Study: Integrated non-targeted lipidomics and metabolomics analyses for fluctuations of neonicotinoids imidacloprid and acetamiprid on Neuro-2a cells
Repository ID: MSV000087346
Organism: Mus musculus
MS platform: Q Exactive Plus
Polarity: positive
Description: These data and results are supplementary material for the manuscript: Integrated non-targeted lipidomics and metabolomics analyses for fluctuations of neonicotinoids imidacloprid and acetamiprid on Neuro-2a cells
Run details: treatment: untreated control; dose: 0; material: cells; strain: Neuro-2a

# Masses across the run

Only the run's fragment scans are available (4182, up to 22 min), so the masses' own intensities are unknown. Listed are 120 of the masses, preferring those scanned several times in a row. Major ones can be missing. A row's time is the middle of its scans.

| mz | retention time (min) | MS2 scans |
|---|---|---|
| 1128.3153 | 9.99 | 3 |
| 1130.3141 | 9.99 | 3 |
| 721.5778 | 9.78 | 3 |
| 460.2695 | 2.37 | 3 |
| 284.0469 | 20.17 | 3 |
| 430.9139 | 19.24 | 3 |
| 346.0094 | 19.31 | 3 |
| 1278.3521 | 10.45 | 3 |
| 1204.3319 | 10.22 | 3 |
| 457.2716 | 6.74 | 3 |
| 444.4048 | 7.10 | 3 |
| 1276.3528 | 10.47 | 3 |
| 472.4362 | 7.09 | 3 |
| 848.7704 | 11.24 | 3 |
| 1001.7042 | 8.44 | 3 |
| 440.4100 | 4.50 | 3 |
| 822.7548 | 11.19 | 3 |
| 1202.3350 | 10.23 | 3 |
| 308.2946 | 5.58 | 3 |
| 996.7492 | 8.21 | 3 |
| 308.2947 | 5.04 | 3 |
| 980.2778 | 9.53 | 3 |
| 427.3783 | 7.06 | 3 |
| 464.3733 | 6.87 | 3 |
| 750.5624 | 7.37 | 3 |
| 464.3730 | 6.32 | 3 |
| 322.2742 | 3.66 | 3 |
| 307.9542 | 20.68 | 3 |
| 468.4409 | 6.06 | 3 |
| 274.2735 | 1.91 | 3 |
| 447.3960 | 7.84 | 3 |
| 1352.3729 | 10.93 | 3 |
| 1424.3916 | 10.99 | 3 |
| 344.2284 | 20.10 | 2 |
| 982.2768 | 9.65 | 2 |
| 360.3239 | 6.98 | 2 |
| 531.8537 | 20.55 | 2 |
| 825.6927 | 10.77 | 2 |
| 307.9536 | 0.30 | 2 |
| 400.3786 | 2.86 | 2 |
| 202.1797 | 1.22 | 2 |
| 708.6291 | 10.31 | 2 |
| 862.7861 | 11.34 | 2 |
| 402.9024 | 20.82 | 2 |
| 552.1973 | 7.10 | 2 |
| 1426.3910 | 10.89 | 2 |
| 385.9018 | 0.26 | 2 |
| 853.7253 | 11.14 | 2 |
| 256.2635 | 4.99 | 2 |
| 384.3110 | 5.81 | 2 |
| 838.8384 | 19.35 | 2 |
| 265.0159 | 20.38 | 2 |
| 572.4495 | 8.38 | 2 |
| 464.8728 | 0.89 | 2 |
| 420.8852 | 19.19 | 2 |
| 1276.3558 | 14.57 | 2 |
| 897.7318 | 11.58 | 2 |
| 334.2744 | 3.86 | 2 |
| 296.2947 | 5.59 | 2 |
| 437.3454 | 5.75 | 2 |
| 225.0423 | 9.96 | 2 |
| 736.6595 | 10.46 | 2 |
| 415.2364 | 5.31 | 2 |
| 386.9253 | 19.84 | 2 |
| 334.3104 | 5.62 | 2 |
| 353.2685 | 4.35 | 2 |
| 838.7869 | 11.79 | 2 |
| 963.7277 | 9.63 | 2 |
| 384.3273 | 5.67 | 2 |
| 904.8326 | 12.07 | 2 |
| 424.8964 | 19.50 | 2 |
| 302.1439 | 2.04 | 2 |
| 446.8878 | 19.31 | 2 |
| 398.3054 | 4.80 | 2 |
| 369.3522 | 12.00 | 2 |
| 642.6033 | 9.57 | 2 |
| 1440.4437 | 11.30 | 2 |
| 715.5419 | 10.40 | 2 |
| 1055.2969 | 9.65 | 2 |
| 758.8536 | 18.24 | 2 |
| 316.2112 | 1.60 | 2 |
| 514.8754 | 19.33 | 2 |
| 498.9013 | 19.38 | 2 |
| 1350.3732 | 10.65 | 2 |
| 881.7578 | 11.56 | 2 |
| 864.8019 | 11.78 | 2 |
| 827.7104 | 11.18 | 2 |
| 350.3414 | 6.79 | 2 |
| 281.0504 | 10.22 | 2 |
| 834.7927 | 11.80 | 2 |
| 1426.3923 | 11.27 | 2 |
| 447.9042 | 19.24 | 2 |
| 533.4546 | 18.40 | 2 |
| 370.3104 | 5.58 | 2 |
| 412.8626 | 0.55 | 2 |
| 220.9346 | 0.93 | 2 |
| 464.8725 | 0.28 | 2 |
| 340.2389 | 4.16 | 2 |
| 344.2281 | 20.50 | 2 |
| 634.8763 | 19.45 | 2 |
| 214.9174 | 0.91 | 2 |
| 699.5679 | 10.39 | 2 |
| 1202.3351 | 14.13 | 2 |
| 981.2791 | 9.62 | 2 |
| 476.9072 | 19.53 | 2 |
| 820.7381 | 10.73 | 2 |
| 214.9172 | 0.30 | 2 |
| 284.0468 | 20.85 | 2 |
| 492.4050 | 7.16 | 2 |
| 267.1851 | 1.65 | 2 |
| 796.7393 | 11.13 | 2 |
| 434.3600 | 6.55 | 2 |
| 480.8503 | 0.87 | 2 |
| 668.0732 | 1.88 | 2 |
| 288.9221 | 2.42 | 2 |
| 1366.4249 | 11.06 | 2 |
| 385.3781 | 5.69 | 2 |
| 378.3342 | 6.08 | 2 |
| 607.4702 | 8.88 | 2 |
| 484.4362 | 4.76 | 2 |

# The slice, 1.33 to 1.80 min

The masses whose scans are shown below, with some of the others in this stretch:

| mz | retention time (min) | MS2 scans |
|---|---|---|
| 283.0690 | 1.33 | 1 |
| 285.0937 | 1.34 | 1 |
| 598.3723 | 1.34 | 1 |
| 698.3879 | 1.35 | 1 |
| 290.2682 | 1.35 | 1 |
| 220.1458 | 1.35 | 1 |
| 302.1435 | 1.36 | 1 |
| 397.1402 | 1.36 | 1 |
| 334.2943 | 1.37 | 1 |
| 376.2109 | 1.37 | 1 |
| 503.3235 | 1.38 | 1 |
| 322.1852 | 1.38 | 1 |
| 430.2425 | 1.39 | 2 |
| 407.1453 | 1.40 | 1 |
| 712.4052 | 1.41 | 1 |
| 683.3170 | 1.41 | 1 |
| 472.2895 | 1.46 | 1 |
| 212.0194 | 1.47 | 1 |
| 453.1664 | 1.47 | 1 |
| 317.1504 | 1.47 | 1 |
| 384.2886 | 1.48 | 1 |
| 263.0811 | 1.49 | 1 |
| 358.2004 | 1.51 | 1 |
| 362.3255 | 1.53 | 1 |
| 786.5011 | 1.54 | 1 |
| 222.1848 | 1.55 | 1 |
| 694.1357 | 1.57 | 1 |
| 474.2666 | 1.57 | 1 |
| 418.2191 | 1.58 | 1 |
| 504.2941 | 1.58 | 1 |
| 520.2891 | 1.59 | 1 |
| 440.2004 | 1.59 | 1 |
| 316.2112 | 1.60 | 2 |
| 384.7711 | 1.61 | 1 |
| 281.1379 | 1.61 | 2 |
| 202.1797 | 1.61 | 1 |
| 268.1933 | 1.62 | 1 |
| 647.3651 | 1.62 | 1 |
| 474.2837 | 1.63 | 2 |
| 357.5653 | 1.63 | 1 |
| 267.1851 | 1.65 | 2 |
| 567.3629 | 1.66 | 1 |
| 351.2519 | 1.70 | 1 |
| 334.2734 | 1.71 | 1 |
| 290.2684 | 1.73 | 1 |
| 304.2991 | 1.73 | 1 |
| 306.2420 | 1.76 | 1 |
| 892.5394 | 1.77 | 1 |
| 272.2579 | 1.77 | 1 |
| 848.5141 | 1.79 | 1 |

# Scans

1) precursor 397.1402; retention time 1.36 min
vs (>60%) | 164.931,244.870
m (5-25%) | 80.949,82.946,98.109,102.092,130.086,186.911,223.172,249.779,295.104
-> The ion is C21H26KO5+. This ion alone may not settle the call. Much of the strong signal is not assigned to this ion.

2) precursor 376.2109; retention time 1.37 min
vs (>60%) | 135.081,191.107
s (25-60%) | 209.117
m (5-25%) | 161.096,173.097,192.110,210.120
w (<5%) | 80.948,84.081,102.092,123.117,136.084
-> [M+NH4]+, C21H26O5, CC(C)(c1ccc(OCC(O)CO)cc1)c1ccc(OCC2CO2)cc1, Bisphenol A (2,3-dihydroxypropyl) glycidyl ether [level 2].
Peak assignments:
- 135.081 C9H11O+
- 161.096 C11H13O+
- 173.097 C12H13O+
- 191.107 C12H15O2+ from *C(C)(C)c1ccc(OCC2CO2)cc1
- 209.117 C12H17O3+ from *C(C)(C)c1ccc(OCC(O)CO)cc1

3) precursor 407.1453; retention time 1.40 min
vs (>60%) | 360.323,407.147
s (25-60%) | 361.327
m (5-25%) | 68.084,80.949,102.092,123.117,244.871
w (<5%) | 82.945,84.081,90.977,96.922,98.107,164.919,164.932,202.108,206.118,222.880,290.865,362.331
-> Low-mass fragments fit 102.092 C5H12NO+.

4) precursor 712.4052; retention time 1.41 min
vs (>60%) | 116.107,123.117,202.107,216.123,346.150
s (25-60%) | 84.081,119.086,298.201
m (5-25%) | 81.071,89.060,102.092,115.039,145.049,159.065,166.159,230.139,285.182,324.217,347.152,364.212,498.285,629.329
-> Tentative formulas, best first: C40H58NO10+ 0.52. Top candidate: [M+H]+ of C40H57NO10. Under C40H58NO10+: assigned product ions: 364.212 C20H30NO5+, 346.150 C15H24NO8+, 324.217 C18H30NO4+, 298.201 C16H28NO4+, 230.139 C11H20NO4+, 216.123 C10H18NO4+, 202.107 C9H16NO4+, 166.159 C11H20N+, 159.065 C7H11O4+, 145.049 C6H9O4+, 119.086 C9H11+, 116.107 C6H14NO+, 115.039 C5H7O3+, 102.092 C5H12NO+, 84.081 C5H10N+, 81.071 C6H9+.

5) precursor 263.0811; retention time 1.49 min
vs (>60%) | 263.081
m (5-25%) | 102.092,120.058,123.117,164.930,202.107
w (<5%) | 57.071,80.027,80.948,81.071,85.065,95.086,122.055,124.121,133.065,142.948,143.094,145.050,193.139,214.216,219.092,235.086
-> Neutral losses: CO to 235.086, CO2 to 219.092. Low-mass fragments fit 102.092 C5H12NO+, 95.086 C7H11+, 85.065 C5H9O+, 81.071 C6H9+, 57.071 C4H9+.

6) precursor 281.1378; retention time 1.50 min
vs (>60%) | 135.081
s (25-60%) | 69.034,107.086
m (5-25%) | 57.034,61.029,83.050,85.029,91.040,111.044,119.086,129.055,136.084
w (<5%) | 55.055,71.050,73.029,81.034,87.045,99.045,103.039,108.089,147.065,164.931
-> The ion is C15H21O5+. Estimated probability 1.00.
Peak assignments:
- 57.034 C3H5O+
- 61.029 C2H5O2+
- 69.034 C4H5O+
- 81.034 C5H5O+
- 83.050 C5H7O+
- 85.029 C4H5O2+
- 91.040 C3H7O3+
- 99.045 C5H7O2+
- 107.086 C8H11+
- 111.044 C6H7O2+
- 119.086 C9H11+
- 129.055 C6H9O3+
- 135.081 C9H11O+
- 147.065 C6H11O4+
Chance of each structure for C15H22O6 [M+H-H2O]+:
- 0.27 Cc1ccc(C2OC(CO)C(O)C(C(O)CO)O2)cc1C
- 0.09 Cc1ccc(C2OCC(O)C(C(O)C(O)CO)O2)cc1C
- 0.07 Cc1ccc(C2OCC(O)C(C(O)C(O)CO)O2)c(C)c1
- 0.57 not listed

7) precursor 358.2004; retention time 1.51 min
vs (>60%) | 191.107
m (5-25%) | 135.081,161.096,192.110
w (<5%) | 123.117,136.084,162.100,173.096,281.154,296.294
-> [M+NH4]+ of C21H24O4: Bisphenol A diglycidyl ether, CC(C)(c1ccc(OCC2CO2)cc1)c1ccc(OCC2CO2)cc1. Estimated probability 0.90. Likely class: Benzene and substituted derivatives.
Peak assignments:
- 135.081 C9H11O+
- 161.096 C11H13O+
- 191.107 C12H15O2+ from *C(C)(C)c1ccc(OCC2CO2)cc1
Chance of each structure for C21H24O4 [M+NH4]+:
- 0.90 Bisphenol A diglycidyl ether, CC(C)(c1ccc(OCC2CO2)cc1)c1ccc(OCC2CO2)cc1
- 0.10 not listed

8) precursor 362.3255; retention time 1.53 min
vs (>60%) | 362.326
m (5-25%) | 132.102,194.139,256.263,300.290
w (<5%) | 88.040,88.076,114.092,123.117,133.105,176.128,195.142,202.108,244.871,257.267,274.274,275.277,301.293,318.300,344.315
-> The ion is C20H44NO4+. Estimated probability 1.00. Likely class: Organooxygen compounds.
Peak assignments:
- 88.040 C3H6NO2+
- 88.076 C4H10NO+
- 114.092 C6H12NO+
- 132.102 C6H14NO2+
- 176.128 C8H18NO3+
- 194.139 C8H20NO4+
- 256.263 C16H34NO+
- 274.274 C16H36NO2+
- 300.290 C18H38NO2+
- 318.300 C18H40NO3+
- 362.326 C20H44NO4+ (precursor)

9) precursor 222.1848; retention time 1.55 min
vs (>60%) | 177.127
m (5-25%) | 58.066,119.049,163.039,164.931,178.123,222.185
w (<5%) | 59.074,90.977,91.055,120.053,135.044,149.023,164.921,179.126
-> The ion is C14H24NO+. Estimated probability 0.96.
Peak assignments:
- 58.066 C3H8N+
- 119.049 C8H7O+
- 177.127 C12H17O+
- 178.123 C11H16NO+
- 222.185 C14H24NO+ (precursor)

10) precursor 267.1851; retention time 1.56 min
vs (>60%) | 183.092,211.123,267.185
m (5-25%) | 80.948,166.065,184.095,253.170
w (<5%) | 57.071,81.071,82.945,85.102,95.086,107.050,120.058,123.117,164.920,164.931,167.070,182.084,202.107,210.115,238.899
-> The ion is C18H23N2+. Estimated probability 0.97.
Peak assignments:
- 85.102 C6H13+
- 166.065 C12H8N+
- 183.092 C12H11N2+
- 211.123 C14H15N2+
- 253.170 C17H21N2+
- 267.185 C18H23N2+ (precursor)

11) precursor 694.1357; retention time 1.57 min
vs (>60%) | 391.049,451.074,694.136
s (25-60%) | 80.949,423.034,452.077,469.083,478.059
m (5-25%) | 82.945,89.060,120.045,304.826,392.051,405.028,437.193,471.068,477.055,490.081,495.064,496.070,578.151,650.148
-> Neutral losses: CO2 to 650.148. Low-mass fragments fit 89.060 C4H9O2+.

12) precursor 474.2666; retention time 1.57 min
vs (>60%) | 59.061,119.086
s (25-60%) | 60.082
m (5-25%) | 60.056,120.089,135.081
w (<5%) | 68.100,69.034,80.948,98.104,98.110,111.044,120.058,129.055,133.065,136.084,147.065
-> Low-mass fragments fit 119.086 C9H11+, 60.082 C3H10N+, 59.061 C2H7N2+.

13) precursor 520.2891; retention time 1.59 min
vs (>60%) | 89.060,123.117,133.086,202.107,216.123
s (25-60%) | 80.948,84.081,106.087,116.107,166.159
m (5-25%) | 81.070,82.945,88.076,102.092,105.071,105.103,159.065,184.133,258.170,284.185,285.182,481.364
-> Low-mass fragments fit 166.159 C11H20N+, 116.107 C6H14NO+, 106.087 C4H12NO2+, 105.103 C4H13N2O+, 105.071 C8H9+, 102.092 C5H12NO+, 89.060 C4H9O2+, 88.076 C4H10NO+, 84.081 C5H10N+, 81.070 C6H9+.

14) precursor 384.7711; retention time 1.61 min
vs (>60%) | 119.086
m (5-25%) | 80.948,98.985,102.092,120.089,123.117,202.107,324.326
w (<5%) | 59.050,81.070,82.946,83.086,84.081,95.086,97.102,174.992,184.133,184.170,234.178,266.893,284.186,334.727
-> Low-mass fragments fit 119.086 C9H11+, 102.092 C5H12NO+.

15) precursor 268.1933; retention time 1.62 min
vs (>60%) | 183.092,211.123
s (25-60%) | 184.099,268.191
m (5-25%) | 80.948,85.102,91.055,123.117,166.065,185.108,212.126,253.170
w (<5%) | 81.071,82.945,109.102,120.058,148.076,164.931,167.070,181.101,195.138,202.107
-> Unassigned.

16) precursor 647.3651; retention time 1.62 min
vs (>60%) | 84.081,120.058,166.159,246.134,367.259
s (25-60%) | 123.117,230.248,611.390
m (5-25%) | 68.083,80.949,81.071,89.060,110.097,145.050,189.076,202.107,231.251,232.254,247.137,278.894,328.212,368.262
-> Neutral losses: HCl to 611.390. Low-mass fragments fit 166.159 C11H20N+, 110.097 C7H12N+, 89.060 C4H9O2+, 84.081 C5H10N+, 81.071 C6H9+.

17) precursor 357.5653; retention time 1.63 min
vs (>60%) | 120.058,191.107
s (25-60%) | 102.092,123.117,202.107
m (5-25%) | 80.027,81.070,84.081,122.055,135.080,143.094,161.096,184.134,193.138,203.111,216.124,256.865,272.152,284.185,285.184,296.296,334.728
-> Low-mass fragments fit 102.092 C5H12NO+, 84.081 C5H10N+, 81.070 C6H9+.

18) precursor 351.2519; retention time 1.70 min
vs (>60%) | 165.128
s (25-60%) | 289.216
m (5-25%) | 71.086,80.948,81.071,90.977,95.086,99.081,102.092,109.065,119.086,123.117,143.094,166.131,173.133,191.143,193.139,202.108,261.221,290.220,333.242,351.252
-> The ion is C21H35O4+. Estimated probability 0.92.
Peak assignments:
- 71.086 C5H11+
- 81.071 C6H9+
- 95.086 C7H11+
- 99.081 C6H11O+
- 109.065 C7H9O+
- 119.086 C9H11+
- 165.128 C11H17O+
- 173.133 C13H17+
- 191.143 C13H19O+
- 261.221 C18H29O+
- 289.216 C19H29O2+
- 333.242 C21H33O3+
- 351.252 C21H35O4+ (precursor)

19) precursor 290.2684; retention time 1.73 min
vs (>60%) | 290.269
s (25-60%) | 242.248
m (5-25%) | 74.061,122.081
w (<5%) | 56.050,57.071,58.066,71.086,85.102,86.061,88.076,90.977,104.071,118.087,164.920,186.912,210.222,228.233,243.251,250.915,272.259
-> C16H36NO3+; most likely C16H35NO3 as [M+H]+. No structure assigned. Estimated probability 0.90. Likely class: Organonitrogen compounds.
Peak assignments:
- 56.050 C3H6N+
- 58.066 C3H8N+
- 71.086 C5H11+
- 74.061 C3H8NO+
- 86.061 C4H8NO+
- 88.076 C4H10NO+
- 118.087 C5H12NO2+
- 122.081 C4H12NO3+
- 242.248 C15H32NO+
- 272.259 C16H34NO2+
- 290.269 C16H36NO3+ (precursor)
Chance of each structure for C16H35NO3 [M+H]+:
- 0.49 N,N-bis(2-hydroxyethyl)dodecan-1-amine oxide, CCCCCCCCCCCC[N+]([O-])(CCO)CCO
- 0.51 not listed

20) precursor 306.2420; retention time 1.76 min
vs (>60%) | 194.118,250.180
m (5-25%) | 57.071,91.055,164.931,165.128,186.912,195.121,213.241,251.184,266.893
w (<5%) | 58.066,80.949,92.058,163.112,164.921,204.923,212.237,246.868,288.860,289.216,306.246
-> The ion is C19H32NO2+. Estimated probability 1.00. Likely class: Benzene and substituted derivatives.
Peak assignments:
- 57.071 C4H9+
- 91.055 C7H7+
- 165.128 C11H17O+
- 194.118 C11H16NO2+
- 250.180 C15H24NO2+
- 306.246 C19H32NO2+ (precursor)

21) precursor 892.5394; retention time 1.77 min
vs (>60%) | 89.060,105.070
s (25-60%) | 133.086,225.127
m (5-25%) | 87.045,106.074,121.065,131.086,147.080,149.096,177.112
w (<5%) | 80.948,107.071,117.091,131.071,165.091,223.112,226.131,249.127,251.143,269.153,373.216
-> C48H78NO14+; most likely C48H74O14 as [M+NH4]+. No structure assigned. Estimated probability 0.95. Likely class: Benzene and substituted derivatives.
Peak assignments:
- 87.045 C4H7O2+
- 105.070 C8H9+
- 107.071 C4H11O3+
- 121.065 C8H9O+
- 131.086 C10H11+
- 147.080 C10H11O+
- 149.096 C10H13O+
- 225.127 C16H17O+

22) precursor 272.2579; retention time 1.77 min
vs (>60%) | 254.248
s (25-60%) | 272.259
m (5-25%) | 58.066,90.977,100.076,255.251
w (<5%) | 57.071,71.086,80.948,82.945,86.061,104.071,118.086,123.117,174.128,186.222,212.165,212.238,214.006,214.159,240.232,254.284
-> C16H34NO2+; most likely C16H33NO2 as [M+H]+. No structure assigned. Estimated probability 0.78.
Peak assignments:
- 58.066 C3H8N+
- 100.076 C5H10NO+
- 254.248 C16H32NO+
- 272.259 C16H34NO2+ (precursor)
Chance of each structure for C16H33NO2 [M+H]+:
- 0.11 CCCCCCCCCCCCN1CCOC(O)C1 (in silico)
- 0.89 not listed

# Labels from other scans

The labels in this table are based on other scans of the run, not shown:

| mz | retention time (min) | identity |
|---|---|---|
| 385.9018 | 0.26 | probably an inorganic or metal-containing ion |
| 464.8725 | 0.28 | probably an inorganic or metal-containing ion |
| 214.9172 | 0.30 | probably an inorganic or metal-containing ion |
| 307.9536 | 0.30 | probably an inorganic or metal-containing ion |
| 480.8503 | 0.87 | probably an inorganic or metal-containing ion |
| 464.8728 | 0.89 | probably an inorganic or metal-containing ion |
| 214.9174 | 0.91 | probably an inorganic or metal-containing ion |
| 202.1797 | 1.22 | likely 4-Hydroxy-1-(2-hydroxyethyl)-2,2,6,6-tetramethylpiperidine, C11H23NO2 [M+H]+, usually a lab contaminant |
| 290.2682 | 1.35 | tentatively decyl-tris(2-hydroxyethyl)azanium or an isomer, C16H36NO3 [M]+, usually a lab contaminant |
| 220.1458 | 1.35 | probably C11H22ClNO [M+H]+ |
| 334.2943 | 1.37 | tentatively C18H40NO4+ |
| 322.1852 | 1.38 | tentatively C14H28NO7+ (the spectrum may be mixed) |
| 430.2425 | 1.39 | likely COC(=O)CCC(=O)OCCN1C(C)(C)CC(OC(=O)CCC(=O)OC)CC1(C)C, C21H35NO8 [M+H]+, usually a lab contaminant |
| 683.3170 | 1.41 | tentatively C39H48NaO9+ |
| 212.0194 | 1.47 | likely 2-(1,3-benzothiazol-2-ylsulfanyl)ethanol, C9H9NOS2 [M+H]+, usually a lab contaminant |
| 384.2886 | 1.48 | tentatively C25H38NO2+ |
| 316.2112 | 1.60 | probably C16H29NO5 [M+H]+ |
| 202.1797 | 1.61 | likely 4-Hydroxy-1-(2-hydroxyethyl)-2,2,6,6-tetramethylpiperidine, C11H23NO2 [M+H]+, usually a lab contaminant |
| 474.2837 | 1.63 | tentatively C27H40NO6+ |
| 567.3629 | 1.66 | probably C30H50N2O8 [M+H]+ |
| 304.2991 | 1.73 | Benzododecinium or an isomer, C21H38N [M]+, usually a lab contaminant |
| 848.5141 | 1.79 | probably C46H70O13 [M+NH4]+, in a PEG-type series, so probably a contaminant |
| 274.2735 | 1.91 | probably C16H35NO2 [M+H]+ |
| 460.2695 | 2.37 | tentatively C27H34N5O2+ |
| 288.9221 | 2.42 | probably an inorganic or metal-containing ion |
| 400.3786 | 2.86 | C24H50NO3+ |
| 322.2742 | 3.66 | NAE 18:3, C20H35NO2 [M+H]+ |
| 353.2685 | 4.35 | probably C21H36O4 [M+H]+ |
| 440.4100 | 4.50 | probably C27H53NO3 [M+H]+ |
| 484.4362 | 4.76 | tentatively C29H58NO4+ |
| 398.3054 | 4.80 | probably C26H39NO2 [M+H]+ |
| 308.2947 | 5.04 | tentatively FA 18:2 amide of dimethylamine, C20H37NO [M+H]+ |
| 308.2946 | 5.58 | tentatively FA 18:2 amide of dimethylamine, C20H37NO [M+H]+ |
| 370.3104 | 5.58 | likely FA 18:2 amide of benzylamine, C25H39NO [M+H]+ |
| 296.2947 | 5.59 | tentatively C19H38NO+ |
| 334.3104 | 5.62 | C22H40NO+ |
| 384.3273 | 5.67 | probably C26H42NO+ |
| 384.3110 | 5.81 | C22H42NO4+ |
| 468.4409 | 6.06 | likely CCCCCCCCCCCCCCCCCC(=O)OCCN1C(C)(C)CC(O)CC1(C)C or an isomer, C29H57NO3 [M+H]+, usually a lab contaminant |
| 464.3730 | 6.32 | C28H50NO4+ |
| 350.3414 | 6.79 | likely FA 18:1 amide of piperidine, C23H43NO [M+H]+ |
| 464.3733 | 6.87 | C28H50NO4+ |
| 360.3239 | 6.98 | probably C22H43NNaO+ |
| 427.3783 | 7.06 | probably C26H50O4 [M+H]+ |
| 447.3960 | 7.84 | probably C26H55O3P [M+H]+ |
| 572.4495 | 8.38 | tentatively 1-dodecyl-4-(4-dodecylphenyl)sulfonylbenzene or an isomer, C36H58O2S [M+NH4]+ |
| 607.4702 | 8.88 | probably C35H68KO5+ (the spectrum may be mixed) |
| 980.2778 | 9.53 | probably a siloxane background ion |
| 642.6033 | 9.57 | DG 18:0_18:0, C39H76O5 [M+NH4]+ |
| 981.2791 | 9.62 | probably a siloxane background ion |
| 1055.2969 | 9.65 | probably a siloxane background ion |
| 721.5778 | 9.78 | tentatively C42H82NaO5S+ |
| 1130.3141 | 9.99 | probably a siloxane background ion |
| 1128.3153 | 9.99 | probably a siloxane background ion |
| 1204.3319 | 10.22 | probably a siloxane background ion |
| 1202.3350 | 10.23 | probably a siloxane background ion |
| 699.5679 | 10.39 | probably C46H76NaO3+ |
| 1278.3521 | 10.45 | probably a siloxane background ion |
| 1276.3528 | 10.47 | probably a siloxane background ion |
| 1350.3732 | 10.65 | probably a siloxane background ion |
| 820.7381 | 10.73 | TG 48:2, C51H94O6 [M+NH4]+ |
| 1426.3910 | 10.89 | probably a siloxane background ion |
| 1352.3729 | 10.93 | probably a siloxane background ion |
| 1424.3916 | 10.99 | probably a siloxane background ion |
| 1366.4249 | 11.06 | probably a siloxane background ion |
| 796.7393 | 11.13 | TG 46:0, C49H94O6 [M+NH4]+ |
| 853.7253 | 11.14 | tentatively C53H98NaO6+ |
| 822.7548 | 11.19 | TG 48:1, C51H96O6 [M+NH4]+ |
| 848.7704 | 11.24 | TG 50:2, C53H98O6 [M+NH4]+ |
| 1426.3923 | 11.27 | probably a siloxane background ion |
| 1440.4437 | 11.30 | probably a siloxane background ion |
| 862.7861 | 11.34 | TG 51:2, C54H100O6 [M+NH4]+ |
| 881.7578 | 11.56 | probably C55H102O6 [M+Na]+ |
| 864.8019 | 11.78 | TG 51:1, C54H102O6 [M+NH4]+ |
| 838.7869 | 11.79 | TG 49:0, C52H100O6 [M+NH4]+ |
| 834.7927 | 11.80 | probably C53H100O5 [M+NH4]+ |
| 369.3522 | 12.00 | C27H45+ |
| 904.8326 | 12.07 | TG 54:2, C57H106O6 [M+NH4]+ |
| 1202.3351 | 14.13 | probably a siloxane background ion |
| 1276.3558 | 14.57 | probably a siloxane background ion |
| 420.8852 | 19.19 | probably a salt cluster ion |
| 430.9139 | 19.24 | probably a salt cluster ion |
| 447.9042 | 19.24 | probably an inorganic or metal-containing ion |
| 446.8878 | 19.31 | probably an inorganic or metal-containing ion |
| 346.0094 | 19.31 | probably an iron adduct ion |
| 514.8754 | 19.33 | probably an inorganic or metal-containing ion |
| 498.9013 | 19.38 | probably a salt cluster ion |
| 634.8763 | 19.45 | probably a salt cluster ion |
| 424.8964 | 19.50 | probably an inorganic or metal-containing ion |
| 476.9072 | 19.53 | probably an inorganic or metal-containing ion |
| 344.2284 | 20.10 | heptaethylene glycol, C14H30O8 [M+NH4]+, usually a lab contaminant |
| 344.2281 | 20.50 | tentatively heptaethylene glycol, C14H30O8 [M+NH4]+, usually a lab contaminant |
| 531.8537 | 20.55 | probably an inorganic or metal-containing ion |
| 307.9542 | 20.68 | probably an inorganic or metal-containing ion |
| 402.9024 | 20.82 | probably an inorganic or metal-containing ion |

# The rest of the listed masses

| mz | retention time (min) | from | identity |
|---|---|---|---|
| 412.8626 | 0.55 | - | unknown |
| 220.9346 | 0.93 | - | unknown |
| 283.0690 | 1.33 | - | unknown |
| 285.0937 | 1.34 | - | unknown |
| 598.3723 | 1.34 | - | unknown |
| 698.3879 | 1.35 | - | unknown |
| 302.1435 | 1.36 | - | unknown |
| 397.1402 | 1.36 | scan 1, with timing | probably [M+K]+ of the molecule that gives 376.2109 (C21H26O5), usually a lab contaminant |
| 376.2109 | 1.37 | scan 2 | putatively Bisphenol A (2,3-dihydroxypropyl) glycidyl ether, C21H26O5 [M+NH4]+, usually a lab contaminant |
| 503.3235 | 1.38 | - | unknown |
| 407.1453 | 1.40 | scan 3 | unknown |
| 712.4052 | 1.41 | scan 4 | unknown |
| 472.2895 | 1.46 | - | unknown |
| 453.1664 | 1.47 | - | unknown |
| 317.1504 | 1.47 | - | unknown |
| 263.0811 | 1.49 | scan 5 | unknown |
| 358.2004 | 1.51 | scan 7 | Bisphenol A diglycidyl ether, C21H24O4 [M+NH4]+, usually a lab contaminant |
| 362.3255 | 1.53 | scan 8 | C20H44NO4+ |
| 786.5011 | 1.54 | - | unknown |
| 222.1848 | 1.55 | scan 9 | C14H24NO+ |
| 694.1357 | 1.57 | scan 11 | unknown |
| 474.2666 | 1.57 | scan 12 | unknown |
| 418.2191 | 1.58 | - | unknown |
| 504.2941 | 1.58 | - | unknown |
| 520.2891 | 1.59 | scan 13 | unknown |
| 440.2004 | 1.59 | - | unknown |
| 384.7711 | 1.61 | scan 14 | unknown |
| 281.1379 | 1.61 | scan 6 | C15H21O5+ |
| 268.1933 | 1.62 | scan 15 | unknown |
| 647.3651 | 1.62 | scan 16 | unknown |
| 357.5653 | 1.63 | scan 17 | unknown |
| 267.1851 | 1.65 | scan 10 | C18H23N2+ |
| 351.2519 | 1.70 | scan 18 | C21H35O4+ |
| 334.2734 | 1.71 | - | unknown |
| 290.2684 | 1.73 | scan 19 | probably C16H35NO3 [M+H]+ |
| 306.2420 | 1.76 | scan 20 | C19H32NO2+ |
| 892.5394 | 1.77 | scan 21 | probably C48H74O14 [M+NH4]+, in a PEG-type series, so probably a contaminant |
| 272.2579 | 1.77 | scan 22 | probably C16H33NO2 [M+H]+ |
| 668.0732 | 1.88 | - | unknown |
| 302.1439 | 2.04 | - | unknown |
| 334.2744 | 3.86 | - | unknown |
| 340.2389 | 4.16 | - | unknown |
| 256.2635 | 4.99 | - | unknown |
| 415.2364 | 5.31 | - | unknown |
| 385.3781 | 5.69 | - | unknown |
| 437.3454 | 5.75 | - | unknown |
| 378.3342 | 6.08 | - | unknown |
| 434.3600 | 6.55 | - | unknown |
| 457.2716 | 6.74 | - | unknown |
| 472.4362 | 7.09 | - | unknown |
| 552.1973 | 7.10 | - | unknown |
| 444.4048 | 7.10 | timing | probably [M+NH4]+ of the molecule that gives 427.3783 (C26H50O4) |
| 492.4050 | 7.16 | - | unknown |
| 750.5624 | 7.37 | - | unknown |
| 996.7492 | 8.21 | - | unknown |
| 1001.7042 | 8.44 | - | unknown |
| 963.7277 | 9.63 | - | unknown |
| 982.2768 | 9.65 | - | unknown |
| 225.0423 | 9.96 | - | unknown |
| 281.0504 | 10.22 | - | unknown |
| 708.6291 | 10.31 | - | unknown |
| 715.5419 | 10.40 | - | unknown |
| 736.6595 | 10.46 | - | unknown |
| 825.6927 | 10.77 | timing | probably [M+Na]+ of the molecule that gives 820.7381 (TG 48:2) |
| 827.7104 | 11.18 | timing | probably [M+Na]+ of the molecule that gives 822.7548 (TG 48:1) |
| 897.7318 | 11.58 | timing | probably [M+K]+ of the molecule that gives 881.7578 (C55H102O6) |
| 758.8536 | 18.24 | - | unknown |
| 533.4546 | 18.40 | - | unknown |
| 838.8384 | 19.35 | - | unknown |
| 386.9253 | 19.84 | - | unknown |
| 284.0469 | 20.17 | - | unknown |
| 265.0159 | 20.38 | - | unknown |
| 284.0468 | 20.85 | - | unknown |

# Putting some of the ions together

- At 1.37 min, 2 masses probably come from one molecule, putatively Bisphenol A (2,3-dihydroxypropyl) glycidyl ether (C21H26O5), usually a lab contaminant: 376.2109 [M+NH4]+ and 397.1402 [M+K]+.
- At 7.06 min, 2 masses probably come from one molecule, C26H50O4: 427.3783 [M+H]+ and 444.4048 [M+NH4]+.
- At 10.73 min, 2 masses probably come from one molecule, TG 48:2 (C51H94O6): 820.7381 [M+NH4]+ and 825.6927 [M+Na]+.
- At 11.19 min, 2 masses probably come from one molecule, TG 48:1 (C51H96O6): 822.7548 [M+NH4]+ and 827.7104 [M+Na]+.
- At 11.56 min, 2 masses probably come from one molecule, C55H102O6: 881.7578 [M+Na]+ and 897.7318 [M+K]+.